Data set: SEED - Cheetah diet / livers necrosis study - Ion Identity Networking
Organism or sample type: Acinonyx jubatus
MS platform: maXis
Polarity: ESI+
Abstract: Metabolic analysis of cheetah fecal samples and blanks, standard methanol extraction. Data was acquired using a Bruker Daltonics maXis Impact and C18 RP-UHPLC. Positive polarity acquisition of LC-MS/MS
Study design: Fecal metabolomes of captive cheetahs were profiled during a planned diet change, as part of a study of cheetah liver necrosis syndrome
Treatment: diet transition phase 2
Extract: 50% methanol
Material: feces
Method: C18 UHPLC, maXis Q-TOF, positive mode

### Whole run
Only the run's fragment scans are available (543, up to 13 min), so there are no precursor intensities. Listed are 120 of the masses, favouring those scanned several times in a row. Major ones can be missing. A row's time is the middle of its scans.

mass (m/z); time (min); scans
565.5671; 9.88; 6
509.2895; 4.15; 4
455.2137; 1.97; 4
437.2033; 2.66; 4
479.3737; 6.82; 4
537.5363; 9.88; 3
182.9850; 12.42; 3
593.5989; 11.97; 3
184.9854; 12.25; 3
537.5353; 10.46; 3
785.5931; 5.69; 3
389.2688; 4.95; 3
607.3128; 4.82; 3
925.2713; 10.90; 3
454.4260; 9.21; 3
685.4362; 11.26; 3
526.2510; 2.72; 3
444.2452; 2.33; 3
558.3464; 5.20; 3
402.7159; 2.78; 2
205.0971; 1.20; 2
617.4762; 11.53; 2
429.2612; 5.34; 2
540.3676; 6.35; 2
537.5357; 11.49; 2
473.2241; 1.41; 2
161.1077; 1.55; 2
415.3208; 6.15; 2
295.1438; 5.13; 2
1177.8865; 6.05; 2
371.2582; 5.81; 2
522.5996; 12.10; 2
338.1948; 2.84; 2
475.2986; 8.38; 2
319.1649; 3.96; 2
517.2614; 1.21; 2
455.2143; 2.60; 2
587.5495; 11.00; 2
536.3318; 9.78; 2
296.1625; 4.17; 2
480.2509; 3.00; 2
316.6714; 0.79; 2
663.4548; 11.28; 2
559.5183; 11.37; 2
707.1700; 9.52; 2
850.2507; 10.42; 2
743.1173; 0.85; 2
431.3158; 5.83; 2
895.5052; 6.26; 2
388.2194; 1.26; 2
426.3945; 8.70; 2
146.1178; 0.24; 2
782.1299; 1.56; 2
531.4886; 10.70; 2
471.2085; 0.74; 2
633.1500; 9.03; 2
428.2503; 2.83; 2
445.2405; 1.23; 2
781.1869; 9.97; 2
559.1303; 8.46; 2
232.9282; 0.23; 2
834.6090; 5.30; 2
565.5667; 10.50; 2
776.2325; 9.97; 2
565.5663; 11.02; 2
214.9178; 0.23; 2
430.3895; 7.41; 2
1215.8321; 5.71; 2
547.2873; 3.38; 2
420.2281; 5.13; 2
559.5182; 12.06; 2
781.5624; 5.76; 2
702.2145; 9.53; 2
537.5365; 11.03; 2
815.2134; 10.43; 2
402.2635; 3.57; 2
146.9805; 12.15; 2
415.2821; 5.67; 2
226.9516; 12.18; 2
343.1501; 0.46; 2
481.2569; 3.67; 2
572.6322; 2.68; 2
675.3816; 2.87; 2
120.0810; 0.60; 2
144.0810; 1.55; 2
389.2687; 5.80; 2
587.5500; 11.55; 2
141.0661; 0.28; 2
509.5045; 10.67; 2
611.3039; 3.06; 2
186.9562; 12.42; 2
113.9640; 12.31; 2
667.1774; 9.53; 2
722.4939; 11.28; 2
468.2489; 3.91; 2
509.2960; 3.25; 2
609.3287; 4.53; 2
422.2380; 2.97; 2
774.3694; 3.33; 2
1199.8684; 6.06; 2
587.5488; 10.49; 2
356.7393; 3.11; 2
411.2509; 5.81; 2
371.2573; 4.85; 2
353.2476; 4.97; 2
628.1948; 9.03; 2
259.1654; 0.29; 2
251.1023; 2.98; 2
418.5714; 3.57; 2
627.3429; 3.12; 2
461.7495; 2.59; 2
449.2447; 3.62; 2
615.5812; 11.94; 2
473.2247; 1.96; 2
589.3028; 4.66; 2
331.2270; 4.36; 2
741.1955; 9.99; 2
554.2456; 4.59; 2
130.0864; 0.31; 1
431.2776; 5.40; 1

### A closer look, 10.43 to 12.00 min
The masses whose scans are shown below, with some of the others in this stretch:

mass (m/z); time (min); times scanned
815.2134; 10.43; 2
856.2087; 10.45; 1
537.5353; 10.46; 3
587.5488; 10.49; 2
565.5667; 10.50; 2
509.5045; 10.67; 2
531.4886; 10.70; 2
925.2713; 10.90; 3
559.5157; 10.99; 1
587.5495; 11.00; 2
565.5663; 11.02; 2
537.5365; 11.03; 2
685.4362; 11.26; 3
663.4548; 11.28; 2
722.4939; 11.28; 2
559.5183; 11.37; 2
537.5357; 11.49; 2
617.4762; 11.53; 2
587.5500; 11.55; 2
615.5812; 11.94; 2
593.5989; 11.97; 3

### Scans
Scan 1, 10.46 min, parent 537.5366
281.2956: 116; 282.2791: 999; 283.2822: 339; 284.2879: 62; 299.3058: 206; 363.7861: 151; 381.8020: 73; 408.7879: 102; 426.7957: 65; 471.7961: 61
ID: Tentatively N-[2-(hexadecanoylamino)ethyl]hexadecanamide, CCCCCCCCCCCCCCCC(=O)NCCNC(=O)CCCCCCCCCCCCCCC or a related isomer (C34H68N2O2, [M+H]+).

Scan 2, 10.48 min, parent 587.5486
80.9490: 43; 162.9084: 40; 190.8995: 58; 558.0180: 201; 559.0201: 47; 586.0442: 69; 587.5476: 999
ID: The ion is C36H72N2NaO2+. Another ion of the same compound would help confirm this.

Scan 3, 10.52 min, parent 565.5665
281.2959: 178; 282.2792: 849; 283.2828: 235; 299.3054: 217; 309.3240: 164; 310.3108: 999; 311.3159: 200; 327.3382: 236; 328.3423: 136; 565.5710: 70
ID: Likely N-[2-(hexadecanoylamino)ethyl]octadecanamide, CCCCCCCCCCCCCCCCCC(=O)NCCNC(=O)CCCCCCCCCCCCCCC or a close isomer (C36H72N2O2, [M+H]+).

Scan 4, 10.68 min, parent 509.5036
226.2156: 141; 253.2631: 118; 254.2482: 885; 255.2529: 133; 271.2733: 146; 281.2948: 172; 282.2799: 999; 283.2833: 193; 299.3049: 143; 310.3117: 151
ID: Tentatively N-[2-(tetradecanoylamino)ethyl]hexadecanamide, CCCCCCCCCCCCCCCC(=O)NCCNC(=O)CCCCCCCCCCCCC or a related isomer (C32H64N2O2, [M+H]+). Class: Fatty Acyls.

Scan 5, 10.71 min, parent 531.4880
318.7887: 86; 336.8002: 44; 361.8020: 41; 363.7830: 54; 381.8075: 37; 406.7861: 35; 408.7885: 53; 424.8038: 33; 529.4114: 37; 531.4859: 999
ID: Elutes with scan 4, and together they fit one molecule, C32H64N2O2, as [M+H]+ there and [M+Na]+ here. The ion is then C32H64N2NaO2+.

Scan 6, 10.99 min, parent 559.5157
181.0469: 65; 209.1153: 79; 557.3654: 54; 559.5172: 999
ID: The ion is C34H68N2NaO2+. Another ion of the same compound would help confirm this.

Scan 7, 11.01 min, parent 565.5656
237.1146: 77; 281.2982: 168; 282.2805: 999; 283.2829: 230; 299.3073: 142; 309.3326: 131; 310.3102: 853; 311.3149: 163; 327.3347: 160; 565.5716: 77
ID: Tentatively N-[2-(hexadecanoylamino)ethyl]octadecanamide, CCCCCCCCCCCCCCCCCC(=O)NCCNC(=O)CCCCCCCCCCCCCCC or a related isomer (C36H72N2O2, [M+H]+). This scan alone may not settle the call.

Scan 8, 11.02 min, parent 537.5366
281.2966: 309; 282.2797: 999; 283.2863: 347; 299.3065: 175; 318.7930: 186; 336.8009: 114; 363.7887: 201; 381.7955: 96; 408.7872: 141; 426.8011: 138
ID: Tentatively N-[2-(hexadecanoylamino)ethyl]hexadecanamide, CCCCCCCCCCCCCCCC(=O)NCCNC(=O)CCCCCCCCCCCCCCC or a related isomer (C34H68N2O2, [M+H]+). Class: Fatty Acyls.

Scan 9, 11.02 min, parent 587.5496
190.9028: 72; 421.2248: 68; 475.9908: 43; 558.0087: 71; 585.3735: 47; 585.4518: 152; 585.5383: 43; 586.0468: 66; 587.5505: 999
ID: Appears at about the same time as scan 7, and the two masses fit one molecule, C36H72N2O2, as [M+H]+ there and [M+Na]+ here. The ion is then C36H72N2NaO2+.

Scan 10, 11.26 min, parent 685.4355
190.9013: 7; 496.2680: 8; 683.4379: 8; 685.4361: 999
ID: The ion is C42H63NaO4P+. Another ion of the same compound would help confirm this.

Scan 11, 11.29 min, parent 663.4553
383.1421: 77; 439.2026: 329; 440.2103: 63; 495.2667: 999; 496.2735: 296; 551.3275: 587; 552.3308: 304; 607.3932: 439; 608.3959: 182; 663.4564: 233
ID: [M+H]+, C42H63O4P, c1cc(OP(=O)(Oc2ccc(C(C)(C)C)cc2C(C)(C)C)Oc2ccc(C(C)(C)C)cc2C(C)(C)C)c(C(C)(C)C)cc1C(C)(C)C, Tris(2,4-di-tert-butylphenyl)phosphate [level 2]

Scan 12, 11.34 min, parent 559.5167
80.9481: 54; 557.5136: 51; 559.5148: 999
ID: Likely inorganic or metal-containing ion. This scan alone may not settle the call.

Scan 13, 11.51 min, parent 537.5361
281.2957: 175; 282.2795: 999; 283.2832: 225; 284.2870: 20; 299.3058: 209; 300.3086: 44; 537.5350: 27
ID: Tentatively N-[2-(hexadecanoylamino)ethyl]hexadecanamide, CCCCCCCCCCCCCCCC(=O)NCCNC(=O)CCCCCCCCCCCCCCC or a related isomer (C34H68N2O2, [M+H]+).

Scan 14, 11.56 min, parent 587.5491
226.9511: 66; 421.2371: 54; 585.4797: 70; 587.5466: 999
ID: Likely inorganic or metal-containing ion. This scan alone may not settle the call.

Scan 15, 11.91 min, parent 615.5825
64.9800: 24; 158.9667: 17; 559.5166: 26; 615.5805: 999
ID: The ion is C38H76N2NaO2+. Another ion of the same compound would help confirm this.

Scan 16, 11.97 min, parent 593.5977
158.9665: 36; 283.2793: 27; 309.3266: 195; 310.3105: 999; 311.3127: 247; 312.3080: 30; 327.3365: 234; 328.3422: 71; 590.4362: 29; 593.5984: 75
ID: Likely CCCCCCCCCCCCCCCCCC(=O)NCCNC(=O)CCCCCCCCCCCCCCCCC or a close isomer (C38H76N2O2, [M+H]+).

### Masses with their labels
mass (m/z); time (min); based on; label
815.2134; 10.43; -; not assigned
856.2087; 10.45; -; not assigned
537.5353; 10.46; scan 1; tentatively N-[2-(hexadecanoylamino)ethyl]hexadecanamide or an isomer, C34H68N2O2 [M+H]+, usually a lab contaminant
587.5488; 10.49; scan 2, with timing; probably [M+Na]+ of the molecule that gives 565.5667 (likely N-[2-(hexadecanoylamino)ethyl]octadecanamide or an isomer), usually a lab contaminant
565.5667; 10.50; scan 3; likely N-[2-(hexadecanoylamino)ethyl]octadecanamide or an isomer, C36H72N2O2 [M+H]+, usually a lab contaminant
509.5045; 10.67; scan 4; tentatively N-[2-(tetradecanoylamino)ethyl]hexadecanamide or an isomer, C32H64N2O2 [M+H]+, usually a lab contaminant
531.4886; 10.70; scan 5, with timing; probably [M+Na]+ of the molecule that gives 509.5045 (C32H64N2O2), usually a lab contaminant
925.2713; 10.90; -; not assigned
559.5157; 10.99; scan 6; probably C34H68N2NaO2+
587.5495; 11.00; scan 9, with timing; probably [M+Na]+ of the molecule that gives 565.5663 (tentatively N-[2-(hexadecanoylamino)ethyl]octadecanamide or an isomer), usually a lab contaminant
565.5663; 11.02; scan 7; tentatively N-[2-(hexadecanoylamino)ethyl]octadecanamide or an isomer, C36H72N2O2 [M+H]+, usually a lab contaminant
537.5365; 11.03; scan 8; tentatively N-[2-(hexadecanoylamino)ethyl]hexadecanamide or an isomer, C34H68N2O2 [M+H]+, usually a lab contaminant
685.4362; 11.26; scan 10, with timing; probably [M+Na]+ of the molecule that gives 663.4548 (putatively Tris(2,4-di-tert-butylphenyl)phosphate), usually a lab contaminant
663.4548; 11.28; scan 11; putatively Tris(2,4-di-tert-butylphenyl)phosphate, C42H63O4P [M+H]+, usually a lab contaminant
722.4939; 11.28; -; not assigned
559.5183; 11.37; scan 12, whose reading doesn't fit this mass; not assigned
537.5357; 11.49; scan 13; tentatively N-[2-(hexadecanoylamino)ethyl]hexadecanamide or an isomer, C34H68N2O2 [M+H]+, usually a lab contaminant
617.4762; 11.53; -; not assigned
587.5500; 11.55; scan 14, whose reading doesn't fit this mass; not assigned
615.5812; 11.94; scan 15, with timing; probably [M+Na]+ of the molecule that gives 593.5989 (C38H76N2O2), usually a lab contaminant
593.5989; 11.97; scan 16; likely CCCCCCCCCCCCCCCCCC(=O)NCCNC(=O)CCCCCCCCCCCCCCCCC or an isomer, C38H76N2O2 [M+H]+, usually a lab contaminant

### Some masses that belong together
- At 10.50 min, 2 masses probably come from one molecule, likely N-[2-(hexadecanoylamino)ethyl]octadecanamide or an isomer (C36H72N2O2), usually a lab contaminant: 565.5667 [M+H]+ and 587.5488 [M+Na]+.
- At 10.67 min, 2 masses probably come from one molecule, tentatively N-[2-(tetradecanoylamino)ethyl]hexadecanamide or an isomer (C32H64N2O2), usually a lab contaminant: 509.5045 [M+H]+ and 531.4886 [M+Na]+.
- At 11.02 min, 2 masses probably come from one molecule, tentatively N-[2-(hexadecanoylamino)ethyl]octadecanamide or an isomer (C36H72N2O2), usually a lab contaminant: 565.5663 [M+H]+ and 587.5495 [M+Na]+.
- At 11.28 min, 2 masses probably come from one molecule, putatively Tris(2,4-di-tert-butylphenyl)phosphate (C42H63O4P), usually a lab contaminant: 663.4548 [M+H]+ and 685.4362 [M+Na]+.
- At 11.97 min, 2 masses probably come from one molecule, likely CCCCCCCCCCCCCCCCCC(=O)NCCNC(=O)CCCCCCCCCCCCCCCCC or an isomer (C38H76N2O2), usually a lab contaminant: 593.5989 [M+H]+ and 615.5812 [M+Na]+.